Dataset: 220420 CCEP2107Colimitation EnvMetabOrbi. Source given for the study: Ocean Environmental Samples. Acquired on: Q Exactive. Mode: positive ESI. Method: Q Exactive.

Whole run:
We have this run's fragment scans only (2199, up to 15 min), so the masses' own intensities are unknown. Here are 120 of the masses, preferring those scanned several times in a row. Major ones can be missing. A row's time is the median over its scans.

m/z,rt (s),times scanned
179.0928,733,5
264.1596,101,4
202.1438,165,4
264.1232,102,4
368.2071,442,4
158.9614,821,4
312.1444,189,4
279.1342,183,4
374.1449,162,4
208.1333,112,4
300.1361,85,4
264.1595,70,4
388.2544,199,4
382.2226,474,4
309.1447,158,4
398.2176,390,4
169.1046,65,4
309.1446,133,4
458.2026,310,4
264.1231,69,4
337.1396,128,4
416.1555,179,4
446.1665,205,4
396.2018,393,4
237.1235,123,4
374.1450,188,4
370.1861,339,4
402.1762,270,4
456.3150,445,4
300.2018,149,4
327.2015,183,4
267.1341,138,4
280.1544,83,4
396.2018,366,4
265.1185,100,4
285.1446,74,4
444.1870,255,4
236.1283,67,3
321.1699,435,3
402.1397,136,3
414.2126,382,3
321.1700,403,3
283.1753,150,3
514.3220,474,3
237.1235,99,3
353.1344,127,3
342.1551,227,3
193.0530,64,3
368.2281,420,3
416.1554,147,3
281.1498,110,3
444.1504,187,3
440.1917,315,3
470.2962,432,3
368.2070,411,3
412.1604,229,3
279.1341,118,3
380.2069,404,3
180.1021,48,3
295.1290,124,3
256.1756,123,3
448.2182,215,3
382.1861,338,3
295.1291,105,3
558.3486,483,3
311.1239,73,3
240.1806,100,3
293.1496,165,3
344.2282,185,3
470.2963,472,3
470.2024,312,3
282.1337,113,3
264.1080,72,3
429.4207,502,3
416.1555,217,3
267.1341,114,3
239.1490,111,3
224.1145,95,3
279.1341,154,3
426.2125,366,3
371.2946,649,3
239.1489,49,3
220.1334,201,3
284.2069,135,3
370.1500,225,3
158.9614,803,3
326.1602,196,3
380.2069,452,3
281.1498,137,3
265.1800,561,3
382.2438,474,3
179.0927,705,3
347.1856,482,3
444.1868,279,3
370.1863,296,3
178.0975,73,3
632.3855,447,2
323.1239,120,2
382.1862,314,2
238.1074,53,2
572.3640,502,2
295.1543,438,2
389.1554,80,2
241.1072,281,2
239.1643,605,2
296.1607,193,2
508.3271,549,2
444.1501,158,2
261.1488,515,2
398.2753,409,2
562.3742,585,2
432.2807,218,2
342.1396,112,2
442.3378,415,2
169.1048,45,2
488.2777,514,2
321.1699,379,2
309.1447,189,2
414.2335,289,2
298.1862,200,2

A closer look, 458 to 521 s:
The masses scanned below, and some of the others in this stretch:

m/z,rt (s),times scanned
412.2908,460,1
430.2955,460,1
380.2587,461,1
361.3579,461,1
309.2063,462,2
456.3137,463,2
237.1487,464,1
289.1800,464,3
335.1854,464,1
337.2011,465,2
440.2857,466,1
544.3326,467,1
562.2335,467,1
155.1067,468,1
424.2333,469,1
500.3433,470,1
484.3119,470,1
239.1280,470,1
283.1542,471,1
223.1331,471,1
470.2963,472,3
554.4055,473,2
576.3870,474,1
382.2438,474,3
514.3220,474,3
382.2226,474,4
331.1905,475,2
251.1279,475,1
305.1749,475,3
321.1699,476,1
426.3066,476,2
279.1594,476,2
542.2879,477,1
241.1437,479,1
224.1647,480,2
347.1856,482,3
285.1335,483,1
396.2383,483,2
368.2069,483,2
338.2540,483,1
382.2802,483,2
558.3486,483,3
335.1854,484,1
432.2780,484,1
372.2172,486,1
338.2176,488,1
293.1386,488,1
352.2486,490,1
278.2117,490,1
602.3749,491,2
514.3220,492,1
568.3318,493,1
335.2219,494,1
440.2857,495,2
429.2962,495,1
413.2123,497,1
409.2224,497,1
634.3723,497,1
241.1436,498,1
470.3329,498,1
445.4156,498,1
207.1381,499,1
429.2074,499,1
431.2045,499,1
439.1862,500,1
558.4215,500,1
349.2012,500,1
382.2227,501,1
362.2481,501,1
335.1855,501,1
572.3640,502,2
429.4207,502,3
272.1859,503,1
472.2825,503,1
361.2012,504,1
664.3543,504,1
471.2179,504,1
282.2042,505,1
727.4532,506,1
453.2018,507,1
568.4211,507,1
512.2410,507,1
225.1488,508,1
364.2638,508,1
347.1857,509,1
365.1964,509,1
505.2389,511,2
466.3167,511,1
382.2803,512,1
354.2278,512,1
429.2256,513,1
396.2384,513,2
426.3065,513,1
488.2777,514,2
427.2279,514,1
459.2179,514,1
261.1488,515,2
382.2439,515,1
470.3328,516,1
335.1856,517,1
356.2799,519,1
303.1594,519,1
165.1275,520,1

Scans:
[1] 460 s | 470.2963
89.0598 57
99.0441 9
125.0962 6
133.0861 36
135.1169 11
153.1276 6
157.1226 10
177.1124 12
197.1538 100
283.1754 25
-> Ion C21H44NO10+, likely [M+NH4]+ of C21H40O10; structure open.
Peak assignments: m/z 283.1754 C12H27O7+; m/z 197.1538 C12H21O2+; m/z 177.1124 C8H17O4+; m/z 157.1226 C9H17O2+; m/z 153.1276 C10H17O+; m/z 135.1169 C10H15+; m/z 133.0861 C6H13O3+; m/z 125.0962 C8H13O+; m/z 99.0441 C5H7O2+; m/z 89.0598 C4H9O2+

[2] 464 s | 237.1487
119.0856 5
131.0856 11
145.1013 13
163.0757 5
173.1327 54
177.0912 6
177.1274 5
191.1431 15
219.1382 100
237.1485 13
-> Ion C14H21O3+, likely [M+H]+ of C14H20O3; structure open.
Peak assignments: m/z 237.1485 precursor; m/z 219.1382 C14H19O2+ loss of H2O; m/z 191.1431 C13H19O+ loss of CH2O2; m/z 177.1274 C12H17O+ loss of C2H4O2; m/z 177.0912 C11H13O2+ loss of C3H8O; m/z 173.1327 C13H17+ loss of CH2O2 + H2O; m/z 163.0757 C10H11O2+ loss of C4H10O; m/z 145.1013 C11H13+ loss of C3H8O3; m/z 131.0856 C10H11+; m/z 119.0856 C9H11+

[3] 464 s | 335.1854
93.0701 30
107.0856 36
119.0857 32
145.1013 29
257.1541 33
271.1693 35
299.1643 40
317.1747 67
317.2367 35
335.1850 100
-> Composition C19H27O5+; not identified further.
Peak assignments: m/z 335.1850 precursor; m/z 317.1747 C19H25O4+ loss of H2O; m/z 299.1643 C19H23O3+ loss of 2 H2O; m/z 271.1693 C18H23O2+ loss of CH2O2 + H2O; m/z 257.1541 C17H21O2+ loss of C2H6O3; m/z 145.1013 C11H13+; m/z 119.0857 C9H11+; m/z 107.0856 C8H11+; m/z 93.0701 C7H9+

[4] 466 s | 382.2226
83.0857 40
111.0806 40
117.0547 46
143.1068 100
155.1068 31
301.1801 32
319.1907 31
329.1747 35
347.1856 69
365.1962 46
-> Ion C20H32NO6+, likely [M+NH4]+ of C20H28O6; structure open.
Peak assignments: m/z 365.1962 C20H29O6+ loss of NH3; m/z 347.1856 C20H27O5+ loss of H2O + NH3; m/z 329.1747 C20H25O4+ loss of 2 H2O + NH3; m/z 319.1907 C19H27O4+ loss of CH5NO2; m/z 301.1801 C19H25O3+; m/z 155.1068 C9H15O2+; m/z 143.1068 C8H15O2+; m/z 117.0547 C5H9O3+; m/z 111.0806 C7H11O+; m/z 83.0857 C6H11+

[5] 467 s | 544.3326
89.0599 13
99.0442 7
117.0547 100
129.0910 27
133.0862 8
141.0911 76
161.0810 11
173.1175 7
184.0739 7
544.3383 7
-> Ion C24H50NO12+, likely [M+NH4]+ of C24H46O12; structure open. Class: Carboxylic acids and derivatives.
Peak assignments: m/z 544.3383 precursor; m/z 173.1175 C9H17O3+; m/z 161.0810 C7H13O4+; m/z 141.0911 C8H13O2+; m/z 133.0862 C6H13O3+; m/z 129.0910 C7H13O2+; m/z 117.0547 C5H9O3+; m/z 99.0442 C5H7O2+; m/z 89.0599 C4H9O2+

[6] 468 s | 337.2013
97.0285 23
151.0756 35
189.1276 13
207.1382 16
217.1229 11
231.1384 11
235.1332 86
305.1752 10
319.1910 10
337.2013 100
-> Composition C19H29O5+; not identified further.
Peak assignments: m/z 337.2013 precursor; m/z 319.1910 C19H27O4+ loss of H2O; m/z 305.1752 C18H25O4+ loss of CH4O; m/z 235.1332 C14H19O3+; m/z 231.1384 C15H19O2+; m/z 217.1229 C14H17O2+; m/z 207.1382 C13H19O2+; m/z 189.1276 C13H17O+; m/z 151.0756 C9H11O2+; m/z 97.0285 C5H5O2+

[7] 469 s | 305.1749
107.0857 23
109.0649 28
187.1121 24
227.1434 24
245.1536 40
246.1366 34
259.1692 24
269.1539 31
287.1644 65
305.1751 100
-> Composition C18H25O4+; not identified further.
Peak assignments: m/z 305.1751 precursor; m/z 287.1644 C18H23O3+ loss of H2O; m/z 269.1539 C18H21O2+ loss of 2 H2O; m/z 259.1692 C17H23O2+ loss of CH2O2; m/z 245.1536 C16H21O2+ loss of C2H4O2; m/z 227.1434 C16H19O+ loss of C2H6O3; m/z 187.1121 C13H15O+; m/z 109.0649 C7H9O+; m/z 107.0857 C8H11+

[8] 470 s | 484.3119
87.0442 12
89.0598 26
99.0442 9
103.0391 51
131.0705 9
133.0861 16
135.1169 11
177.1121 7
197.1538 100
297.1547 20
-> Ion C22H46NO10+, likely [M+NH4]+ of C22H42O10; structure open.
Peak assignments: m/z 297.1547 C12H25O8+; m/z 197.1538 C12H21O2+; m/z 177.1121 C8H17O4+; m/z 135.1169 C10H15+; m/z 133.0861 C6H13O3+; m/z 131.0705 C6H11O3+; m/z 103.0391 C4H7O3+; m/z 99.0442 C5H7O2+; m/z 89.0598 C4H9O2+; m/z 87.0442 C4H7O2+

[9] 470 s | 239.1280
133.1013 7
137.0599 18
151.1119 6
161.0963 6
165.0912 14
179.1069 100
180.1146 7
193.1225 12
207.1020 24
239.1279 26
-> Ion C13H19O4+, likely [M+H]+ of C13H18O4; structure open.
Peak assignments: m/z 239.1279 precursor; m/z 207.1020 C12H15O3+ loss of CH4O; m/z 193.1225 C12H17O2+ loss of CH2O2; m/z 179.1069 C11H15O2+ loss of C2H4O2; m/z 165.0912 C10H13O2+ loss of C3H6O2; m/z 161.0963 C11H13O+ loss of C2H6O3; m/z 151.1119 C10H15O+ loss of C3H4O3; m/z 137.0599 C8H9O2+; m/z 133.1013 C10H13+

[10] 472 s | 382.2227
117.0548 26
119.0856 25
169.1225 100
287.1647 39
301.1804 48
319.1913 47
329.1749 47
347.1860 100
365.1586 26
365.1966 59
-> Ion C20H32NO6+, likely [M+NH4]+ of C20H28O6; structure open.
Peak assignments: m/z 365.1966 C20H29O6+ loss of NH3; m/z 347.1860 C20H27O5+ loss of H2O + NH3; m/z 329.1749 C20H25O4+ loss of 2 H2O + NH3; m/z 319.1913 C19H27O4+ loss of CH5NO2; m/z 301.1804 C19H25O3+; m/z 287.1647 C18H23O3+; m/z 169.1225 C10H17O2+; m/z 119.0856 C9H11+; m/z 117.0548 C5H9O3+

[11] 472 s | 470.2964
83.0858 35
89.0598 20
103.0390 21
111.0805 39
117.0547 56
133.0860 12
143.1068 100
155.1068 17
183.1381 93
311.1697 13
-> Ion C21H44NO10+, likely [M+NH4]+ of C21H40O10; structure open.
Peak assignments: m/z 311.1697 C13H27O8+; m/z 183.1381 C11H19O2+; m/z 155.1068 C9H15O2+; m/z 143.1068 C8H15O2+; m/z 133.0860 C6H13O3+; m/z 117.0547 C5H9O3+; m/z 111.0805 C7H11O+; m/z 103.0390 C4H7O3+; m/z 89.0598 C4H9O2+; m/z 83.0858 C6H11+

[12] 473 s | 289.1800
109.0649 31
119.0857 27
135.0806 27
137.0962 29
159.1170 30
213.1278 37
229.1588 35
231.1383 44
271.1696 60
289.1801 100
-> Composition C18H25O3+; not identified further.
Peak assignments: m/z 289.1801 precursor; m/z 271.1696 C18H23O2+ loss of H2O; m/z 231.1383 C15H19O2+ loss of C3H6O; m/z 229.1588 C16H21O+ loss of C2H4O2; m/z 213.1278 C15H17O+ loss of C3H8O2; m/z 159.1170 C12H15+; m/z 137.0962 C9H13O+; m/z 135.0806 C9H11O+; m/z 119.0857 C9H11+; m/z 109.0649 C7H9O+

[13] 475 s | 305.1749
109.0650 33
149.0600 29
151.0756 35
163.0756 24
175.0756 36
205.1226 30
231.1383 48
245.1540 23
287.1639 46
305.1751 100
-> Composition C18H25O4+; not identified further.
Peak assignments: m/z 305.1751 precursor; m/z 287.1639 C18H23O3+ loss of H2O; m/z 245.1540 C16H21O2+ loss of C2H4O2; m/z 231.1383 C15H19O2+ loss of C3H6O2; m/z 205.1226 C13H17O2+; m/z 175.0756 C11H11O2+; m/z 163.0756 C10H11O2+; m/z 151.0756 C9H11O2+; m/z 149.0600 C9H9O2+; m/z 109.0650 C7H9O+

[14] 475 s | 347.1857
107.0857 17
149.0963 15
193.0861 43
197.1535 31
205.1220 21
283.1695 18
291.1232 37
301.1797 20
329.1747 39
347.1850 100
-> Composition C20H27O5+; not identified further.
Peak assignments: m/z 347.1850 precursor; m/z 329.1747 C20H25O4+ loss of H2O; m/z 301.1797 C19H25O3+ loss of CH2O2; m/z 291.1232 C16H19O5+ loss of C4H8; m/z 283.1695 C19H23O2+ loss of CH2O2 + H2O; m/z 205.1220 C13H17O2+; m/z 197.1535 C12H21O2+; m/z 193.0861 C11H13O3+; m/z 149.0963 C10H13O+; m/z 107.0857 C8H11+

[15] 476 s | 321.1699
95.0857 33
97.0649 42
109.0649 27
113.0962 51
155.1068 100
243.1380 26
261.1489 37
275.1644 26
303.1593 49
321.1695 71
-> Composition C18H25O5+; not identified further.
Peak assignments: m/z 321.1695 precursor; m/z 303.1593 C18H23O4+ loss of H2O; m/z 275.1644 C17H23O3+ loss of CH2O2; m/z 261.1489 C16H21O3+ loss of C2H4O2; m/z 243.1380 C16H19O2+ loss of C2H6O3; m/z 155.1068 C9H15O2+; m/z 113.0962 C7H13O+; m/z 109.0649 C7H9O+; m/z 97.0649 C6H9O+; m/z 95.0857 C7H11+

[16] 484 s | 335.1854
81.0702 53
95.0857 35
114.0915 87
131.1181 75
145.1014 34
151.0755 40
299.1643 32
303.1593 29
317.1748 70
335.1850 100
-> Composition C19H27O5+; not identified further.
Peak assignments: m/z 335.1850 precursor; m/z 317.1748 C19H25O4+ loss of H2O; m/z 303.1593 C18H23O4+ loss of CH4O; m/z 299.1643 C19H23O3+ loss of 2 H2O; m/z 151.0755 C9H11O2+; m/z 145.1014 C11H13+; m/z 95.0857 C7H11+; m/z 81.0702 C6H9+

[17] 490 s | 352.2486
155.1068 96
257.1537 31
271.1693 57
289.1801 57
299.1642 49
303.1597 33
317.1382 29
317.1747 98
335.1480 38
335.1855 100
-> Ion C20H34NO4+, likely [M+NH4]+ of C20H30O4; structure open.
Peak assignments: m/z 289.1801 C18H25O3+; m/z 271.1693 C18H23O2+; m/z 257.1537 C17H21O2+; m/z 155.1068 C9H15O2+

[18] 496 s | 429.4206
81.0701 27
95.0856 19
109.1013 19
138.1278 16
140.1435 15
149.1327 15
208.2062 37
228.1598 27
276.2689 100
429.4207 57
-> Tentatively CC(C)=CCNCCCCN(CC=C(C)C)CC1C(C)=CCC2C(C)(C)CCCC12C or a related isomer (C29H52N2, [M+H]+).
Chance of each structure for C29H52N2 [M+H]+: CC(C)=CCNCCCCN(CC=C(C)C)CC1C(C)=CCC2C(C)(C)CCCC12C, p=19%; CC(C)=CCCC(C)=CCCC(C)=CCNCCCCNCC=C(C)CCC=C(C)C (in silico), p=10%; other, p=71%
Peak assignments: m/z 429.4207 precursor; m/z 276.2689 C19H34N+; m/z 208.2062 C14H26N+; m/z 149.1327 C11H17+; m/z 140.1435 C9H18N+; m/z 138.1278 C9H16N+; m/z 109.1013 C8H13+; m/z 95.0856 C7H11+; m/z 81.0701 C6H9+

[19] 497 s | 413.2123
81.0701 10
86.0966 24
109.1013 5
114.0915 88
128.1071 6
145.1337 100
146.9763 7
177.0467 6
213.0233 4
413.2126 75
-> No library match. Tentative formulas, best first: C22H35Cl2N2O+, score 0.10. Fragments with one fitting formula: 145.1337 C7H17N2O+, 128.1071 C7H14NO+, 114.0915 C6H12NO+, 86.0966 C5H12N+, 81.0701 C6H9+. Possible markers: 86.0966 (leucine or isoleucine immonium).

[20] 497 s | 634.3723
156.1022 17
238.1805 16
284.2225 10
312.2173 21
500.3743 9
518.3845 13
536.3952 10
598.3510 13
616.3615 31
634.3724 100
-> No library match. Tentative formulas, best first: C33H57KNO8+, score 0.50; C36H53NNaO7+, score 0.48. Losses from the precursor: H2O to 616.3615, 2 H2O to 598.3510, H3PO4 to 536.3952. Fragments with one fitting formula: 156.1022 C8H14NO2+.

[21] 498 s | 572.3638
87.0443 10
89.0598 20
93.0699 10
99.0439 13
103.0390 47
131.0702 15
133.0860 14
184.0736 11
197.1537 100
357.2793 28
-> Ion C26H54NO12+, likely [M+NH4]+ of C26H50O12; structure open. This scan alone may not settle the call.
Peak assignments: m/z 197.1537 C12H21O2+; m/z 133.0860 C6H13O3+; m/z 131.0702 C6H11O3+; m/z 103.0390 C4H7O3+; m/z 99.0439 C5H7O2+; m/z 93.0699 C7H9+; m/z 89.0598 C4H9O2+; m/z 87.0443 C4H7O2+

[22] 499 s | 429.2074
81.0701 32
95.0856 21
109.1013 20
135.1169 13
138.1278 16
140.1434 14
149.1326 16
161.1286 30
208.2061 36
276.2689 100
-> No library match. Tentative formulas, best first: C22H35Cl2N2O2+, score 0.35. Fragments with one fitting formula: 161.1286 C7H17N2O2+, 149.1326 C11H17+, 140.1434 C9H18N+, 138.1278 C9H16N+, 135.1169 C10H15+, 109.1013 C8H13+, 95.0856 C7H11+, 81.0701 C6H9+.

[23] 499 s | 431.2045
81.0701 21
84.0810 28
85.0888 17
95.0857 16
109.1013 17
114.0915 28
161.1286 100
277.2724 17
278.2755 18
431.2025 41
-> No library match. Formula: undetermined. Fragments with one fitting formula: 161.1286 C7H17N2O2+, 114.0915 C6H12NO+, 109.1013 C8H13+, 95.0857 C7H11+, 84.0810 C5H10N+, 81.0701 C6H9+. Possible markers: 84.0810 (lysine or pipecolate immonium).

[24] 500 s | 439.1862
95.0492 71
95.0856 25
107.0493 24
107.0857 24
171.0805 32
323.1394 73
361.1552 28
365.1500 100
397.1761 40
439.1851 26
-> Ion C24H27N2O6+, likely [M+H]+ of C24H26N2O6; structure open.
Peak assignments: m/z 439.1851 precursor; m/z 397.1761 C22H25N2O5+ loss of C2H2O; m/z 365.1500 C21H21N2O4+ loss of C3H6O2; m/z 361.1552 C22H21N2O3+ loss of C2H6O3; m/z 323.1394 C19H19N2O3+; m/z 171.0805 C12H11O+; m/z 107.0857 C8H11+; m/z 107.0493 C7H7O+; m/z 95.0856 C7H11+; m/z 95.0492 C6H7O+

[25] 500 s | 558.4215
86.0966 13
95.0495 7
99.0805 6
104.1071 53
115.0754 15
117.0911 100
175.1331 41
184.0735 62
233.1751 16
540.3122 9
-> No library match. Formula: undetermined. Fragments with one fitting formula: 117.0911 C6H13O2+, 115.0754 C6H11O2+, 104.1071 C5H14NO+, 99.0805 C6H11O+, 95.0495 C6H7O+, 86.0966 C5H12N+. Possible markers: 104.1071 (choline).

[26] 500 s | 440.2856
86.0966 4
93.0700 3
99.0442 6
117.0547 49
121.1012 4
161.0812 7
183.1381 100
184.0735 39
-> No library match. Formula: undetermined. Fragments with one fitting formula: 161.0812 C7H13O4+, 117.0547 C5H9O3+, 99.0442 C5H7O2+.

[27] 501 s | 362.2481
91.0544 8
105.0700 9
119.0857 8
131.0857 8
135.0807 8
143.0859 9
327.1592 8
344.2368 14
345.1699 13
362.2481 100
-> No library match. Formula: undetermined. Losses from the precursor: H2O to 344.2368. Fragments with one fitting formula: 143.0859 C11H11+, 135.0807 C9H11O+, 131.0857 C10H11+, 119.0857 C9H11+, 105.0700 C8H9+, 91.0544 C7H7+. Possible markers: 91.0544 (benzyl or tropylium).

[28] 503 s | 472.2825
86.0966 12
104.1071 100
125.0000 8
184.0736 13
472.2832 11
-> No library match. Tentative formulas, best first: C24H43NO6P+, score 0.68. Top candidate: [M+H]+ of C24H42NO6P. Assuming C24H43NO6P+: fragment formulas: 184.0736 C5H15NO4P+, 125.0000 C2H6O4P+, 104.1071 C5H14NO+, 86.0966 C5H12N+.

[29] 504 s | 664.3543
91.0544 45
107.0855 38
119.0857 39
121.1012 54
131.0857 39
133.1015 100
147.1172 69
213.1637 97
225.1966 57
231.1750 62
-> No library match. Formula: undetermined. Fragments with one fitting formula: 147.1172 C11H15+, 133.1015 C10H13+, 131.0857 C10H11+, 121.1012 C9H13+, 119.0857 C9H11+, 107.0855 C8H11+, 91.0544 C7H7+. Possible markers: 91.0544 (benzyl or tropylium).

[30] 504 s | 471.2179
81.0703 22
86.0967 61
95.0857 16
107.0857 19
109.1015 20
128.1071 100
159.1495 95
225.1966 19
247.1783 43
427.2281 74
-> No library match. Formula: undetermined. Losses from the precursor: CO2 to 427.2281. Fragments with one fitting formula: 159.1495 C8H19N2O+, 128.1071 C7H14NO+, 109.1015 C8H13+, 107.0857 C8H11+, 95.0857 C7H11+, 86.0967 C5H12N+, 81.0703 C6H9+. Possible markers: 86.0967 (leucine or isoleucine immonium).

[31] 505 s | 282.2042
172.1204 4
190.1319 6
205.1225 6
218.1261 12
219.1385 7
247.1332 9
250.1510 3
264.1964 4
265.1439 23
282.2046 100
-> Ion formula probably C14H29NNaO3+. Another ion of the same compound would help confirm this.

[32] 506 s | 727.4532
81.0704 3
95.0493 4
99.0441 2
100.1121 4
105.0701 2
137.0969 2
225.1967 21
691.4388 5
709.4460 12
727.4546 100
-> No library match. Formula: undetermined. Fragments with one fitting formula: 105.0701 C8H9+, 100.1121 C6H14N+, 99.0441 C5H7O2+, 95.0493 C6H7O+, 81.0704 C6H9+.

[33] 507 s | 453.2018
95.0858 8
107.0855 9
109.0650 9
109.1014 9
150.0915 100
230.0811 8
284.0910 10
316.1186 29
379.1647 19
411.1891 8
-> Ion formula probably C25H29N2O6+.
Peak assignments: m/z 379.1647 C22H23N2O4+ loss of C3H6O2; m/z 316.1186 C17H18NO5+; m/z 284.0910 C16H14NO4+; m/z 230.0811 C13H12NO3+; m/z 150.0915 C9H12NO+; m/z 109.1014 C8H13+; m/z 109.0650 C7H9O+; m/z 107.0855 C8H11+; m/z 95.0858 C7H11+

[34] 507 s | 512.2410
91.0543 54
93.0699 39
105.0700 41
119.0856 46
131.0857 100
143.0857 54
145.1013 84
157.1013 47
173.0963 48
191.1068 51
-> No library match. Tentative formulas, best first: C25H39NO8P+, score 0.72. Top candidate: [M+H]+ of C25H38NO8P. Assuming C25H39NO8P+: peaks explained: 191.1068 C12H15O2+, 173.0963 C12H13O+, 157.1013 C12H13+, 145.1013 C11H13+, 143.0857 C11H11+, 131.0857 C10H11+, 119.0856 C9H11+, 105.0700 C8H9+, 93.0699 C7H9+, 91.0543 C7H7+.

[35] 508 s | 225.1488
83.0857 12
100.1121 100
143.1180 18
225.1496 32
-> Composition C13H21O3+; not identified further. This scan alone may not settle the call.

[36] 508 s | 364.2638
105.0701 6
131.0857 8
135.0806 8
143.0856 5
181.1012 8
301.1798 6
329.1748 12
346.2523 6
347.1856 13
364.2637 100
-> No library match. Formula: undetermined. Losses from the precursor: H2O to 346.2523. Fragments with one fitting formula: 143.0856 C11H11+, 135.0806 C9H11O+, 131.0857 C10H11+, 105.0701 C8H9+.

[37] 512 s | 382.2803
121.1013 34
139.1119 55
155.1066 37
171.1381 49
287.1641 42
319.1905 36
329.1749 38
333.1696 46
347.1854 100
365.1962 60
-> Ion C18H40NO7+, likely [M+NH4]+ of C18H36O7; structure open. This scan alone may not settle the call.
Peak assignments: m/z 171.1381 C10H19O2+; m/z 155.1066 C9H15O2+; m/z 139.1119 C9H15O+; m/z 121.1013 C9H13+

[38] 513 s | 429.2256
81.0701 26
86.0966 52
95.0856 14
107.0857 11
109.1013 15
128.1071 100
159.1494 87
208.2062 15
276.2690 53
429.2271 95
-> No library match. Formula: undetermined. Fragments with one fitting formula: 159.1494 C8H19N2O+, 128.1071 C7H14NO+, 109.1013 C8H13+, 107.0857 C8H11+, 95.0856 C7H11+, 86.0966 C5H12N+, 81.0701 C6H9+. Possible markers: 86.0966 (leucine or isoleucine immonium).

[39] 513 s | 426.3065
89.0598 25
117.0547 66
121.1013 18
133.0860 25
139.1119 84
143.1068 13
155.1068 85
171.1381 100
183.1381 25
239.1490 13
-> Ion C20H44NO8+, likely [M+NH4]+ of C20H40O8; structure open.
Peak assignments: m/z 239.1490 C10H23O6+; m/z 183.1381 C11H19O2+; m/z 171.1381 C10H19O2+; m/z 155.1068 C9H15O2+; m/z 143.1068 C8H15O2+; m/z 139.1119 C9H15O+; m/z 133.0860 C6H13O3+; m/z 121.1013 C9H13+; m/z 117.0547 C5H9O3+; m/z 89.0598 C4H9O2+

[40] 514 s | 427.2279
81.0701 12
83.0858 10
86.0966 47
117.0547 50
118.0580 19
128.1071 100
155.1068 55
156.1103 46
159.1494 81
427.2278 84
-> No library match. Formula: undetermined. Fragments with one fitting formula: 159.1494 C8H19N2O+, 155.1068 C9H15O2+, 128.1071 C7H14NO+, 117.0547 C5H9O3+, 86.0966 C5H12N+, 83.0858 C6H11+, 81.0701 C6H9+. Possible markers: 86.0966 (leucine or isoleucine immonium).

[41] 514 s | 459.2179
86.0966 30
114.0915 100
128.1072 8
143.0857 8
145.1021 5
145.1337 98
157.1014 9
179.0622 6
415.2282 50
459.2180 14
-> Ion formula probably C23H37Cl2N2O3+.
Peak assignments: m/z 459.2180 precursor; m/z 415.2282 C22H37Cl2N2O+ loss of CO2; m/z 179.0622 C11H12Cl+; m/z 157.1014 C12H13+; m/z 145.1337 C7H17N2O+; m/z 145.1021 C11H13+; m/z 143.0857 C11H11+; m/z 128.1072 C7H14NO+; m/z 114.0915 C6H12NO+; m/z 86.0966 C5H12N+

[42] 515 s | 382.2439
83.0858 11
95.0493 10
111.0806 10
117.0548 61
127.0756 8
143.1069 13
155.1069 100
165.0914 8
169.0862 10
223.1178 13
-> Ion C17H36NO8+, likely [M+NH4]+ of C17H32O8; structure open.
Peak assignments: m/z 223.1178 C9H19O6+; m/z 169.0862 C9H13O3+; m/z 165.0914 C10H13O2+; m/z 155.1069 C9H15O2+; m/z 143.1069 C8H15O2+; m/z 127.0756 C7H11O2+; m/z 117.0548 C5H9O3+; m/z 111.0806 C7H11O+; m/z 95.0493 C6H7O+; m/z 83.0858 C6H11+

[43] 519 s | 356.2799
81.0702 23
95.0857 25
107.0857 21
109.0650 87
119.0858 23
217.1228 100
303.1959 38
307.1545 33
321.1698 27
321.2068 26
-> Ion formula probably C20H38NO4+. This scan alone may not settle the call.
Peak assignments: m/z 119.0858 C9H11+; m/z 109.0650 C7H9O+; m/z 107.0857 C8H11+; m/z 95.0857 C7H11+; m/z 81.0702 C6H9+

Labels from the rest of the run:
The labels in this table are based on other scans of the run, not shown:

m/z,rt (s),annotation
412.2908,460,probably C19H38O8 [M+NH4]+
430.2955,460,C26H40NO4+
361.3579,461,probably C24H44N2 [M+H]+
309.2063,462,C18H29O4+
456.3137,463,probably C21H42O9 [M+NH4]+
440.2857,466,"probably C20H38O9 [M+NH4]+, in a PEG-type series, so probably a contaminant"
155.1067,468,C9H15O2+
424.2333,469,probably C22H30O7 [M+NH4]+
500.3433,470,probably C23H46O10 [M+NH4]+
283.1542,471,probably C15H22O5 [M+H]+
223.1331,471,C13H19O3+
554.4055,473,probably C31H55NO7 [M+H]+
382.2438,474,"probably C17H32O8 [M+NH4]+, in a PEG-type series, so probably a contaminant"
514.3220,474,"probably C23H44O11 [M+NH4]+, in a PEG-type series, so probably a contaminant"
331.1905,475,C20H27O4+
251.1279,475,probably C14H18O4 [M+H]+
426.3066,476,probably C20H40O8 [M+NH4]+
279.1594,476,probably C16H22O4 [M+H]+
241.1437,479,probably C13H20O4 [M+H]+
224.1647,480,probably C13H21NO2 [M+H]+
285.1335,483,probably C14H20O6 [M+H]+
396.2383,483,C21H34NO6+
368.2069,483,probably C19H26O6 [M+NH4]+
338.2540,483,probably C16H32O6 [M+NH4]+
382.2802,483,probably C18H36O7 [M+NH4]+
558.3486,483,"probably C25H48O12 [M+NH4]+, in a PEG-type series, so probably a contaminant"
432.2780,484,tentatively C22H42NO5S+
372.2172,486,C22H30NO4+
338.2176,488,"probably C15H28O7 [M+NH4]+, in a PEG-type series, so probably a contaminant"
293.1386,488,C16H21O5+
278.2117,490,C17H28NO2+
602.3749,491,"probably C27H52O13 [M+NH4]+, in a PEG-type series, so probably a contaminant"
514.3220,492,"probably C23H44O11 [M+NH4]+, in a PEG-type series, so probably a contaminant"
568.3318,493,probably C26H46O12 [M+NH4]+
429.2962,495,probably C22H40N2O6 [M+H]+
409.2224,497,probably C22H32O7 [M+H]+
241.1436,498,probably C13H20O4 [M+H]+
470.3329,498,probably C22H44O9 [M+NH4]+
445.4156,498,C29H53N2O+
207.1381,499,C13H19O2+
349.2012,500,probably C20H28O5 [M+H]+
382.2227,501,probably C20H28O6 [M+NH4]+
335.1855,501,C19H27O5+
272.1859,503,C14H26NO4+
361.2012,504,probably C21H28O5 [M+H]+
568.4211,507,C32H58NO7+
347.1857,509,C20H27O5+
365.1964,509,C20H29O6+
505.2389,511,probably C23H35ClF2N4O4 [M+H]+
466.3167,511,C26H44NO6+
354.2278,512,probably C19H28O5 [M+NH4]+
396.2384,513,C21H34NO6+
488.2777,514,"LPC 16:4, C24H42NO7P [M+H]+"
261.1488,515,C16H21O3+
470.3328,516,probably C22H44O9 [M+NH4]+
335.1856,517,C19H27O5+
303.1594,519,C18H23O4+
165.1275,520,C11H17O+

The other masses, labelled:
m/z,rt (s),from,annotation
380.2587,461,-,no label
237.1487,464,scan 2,probably C14H20O3 [M+H]+
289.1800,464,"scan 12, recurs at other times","C18H25O3+ (perhaps background, or a peak's tail)"
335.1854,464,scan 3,C19H27O5+
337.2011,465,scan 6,C19H29O5+
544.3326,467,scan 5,"probably C24H46O12 [M+NH4]+, in a PEG-type series, so probably a contaminant"
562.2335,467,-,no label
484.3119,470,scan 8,"probably C22H42O10 [M+NH4]+, in a PEG-type series, so probably a contaminant"
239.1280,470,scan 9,probably C13H18O4 [M+H]+
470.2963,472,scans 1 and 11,"probably C21H40O10 [M+NH4]+, in a PEG-type series, so probably a contaminant"
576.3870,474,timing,probably [M+Na]+ of the molecule that gives 554.4055 (C31H55NO7)
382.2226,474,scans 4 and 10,probably C20H28O6 [M+NH4]+
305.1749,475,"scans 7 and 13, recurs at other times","C18H25O4+ (perhaps background, or a peak's tail)"
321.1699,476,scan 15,C18H25O5+
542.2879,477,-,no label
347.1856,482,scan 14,C20H27O5+
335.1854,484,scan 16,C19H27O5+
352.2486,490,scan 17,probably C20H30O4 [M+NH4]+
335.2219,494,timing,probably [M+H]+ of the molecule that gives 352.2486 (C20H30O4)
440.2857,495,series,"likely an ethoxylated polymer, in a series 44.026 Da apart in neutral mass"
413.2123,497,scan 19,no label
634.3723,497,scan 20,no label
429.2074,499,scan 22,no label
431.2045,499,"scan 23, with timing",probably [M+Na]+ of the molecule that gives 409.2224 (C22H32O7)
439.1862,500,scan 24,probably C24H26N2O6 [M+H]+
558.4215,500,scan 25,no label
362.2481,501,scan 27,no label
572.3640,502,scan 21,"probably C26H50O12 [M+NH4]+, in a PEG-type series, so probably a contaminant"
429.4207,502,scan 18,"tentatively CC(C)=CCNCCCCN(CC=C(C)C)CC1C(C)=CCC2C(C)(C)CCCC12C or an isomer, C29H52N2 [M+H]+"
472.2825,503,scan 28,no label
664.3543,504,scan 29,no label
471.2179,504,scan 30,no label
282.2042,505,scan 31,tentatively C14H29NNaO3+
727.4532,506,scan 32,no label
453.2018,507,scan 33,tentatively C25H29N2O6+
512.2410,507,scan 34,no label
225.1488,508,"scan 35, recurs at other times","probably C13H21O3+ (perhaps background, or a peak's tail)"
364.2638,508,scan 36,no label
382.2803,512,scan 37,probably C18H36O7 [M+NH4]+
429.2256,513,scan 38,no label
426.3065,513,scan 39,probably C20H40O8 [M+NH4]+
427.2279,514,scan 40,no label
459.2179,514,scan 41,tentatively C23H37Cl2N2O3+
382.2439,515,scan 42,"probably C17H32O8 [M+NH4]+, in a PEG-type series, so probably a contaminant"
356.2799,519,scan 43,tentatively C20H38NO4+

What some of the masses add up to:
- At 473 s, 2 masses probably come from one molecule, C31H55NO7: 554.4055 [M+H]+ and 576.3870 [M+Na]+.
- At 490 s, 2 masses probably come from one molecule, C20H30O4: 352.2486 [M+NH4]+ and 335.2219 [M+H]+.
- At 497 s, 2 masses probably come from one molecule, C22H32O7: 409.2224 [M+H]+ and 431.2045 [M+Na]+.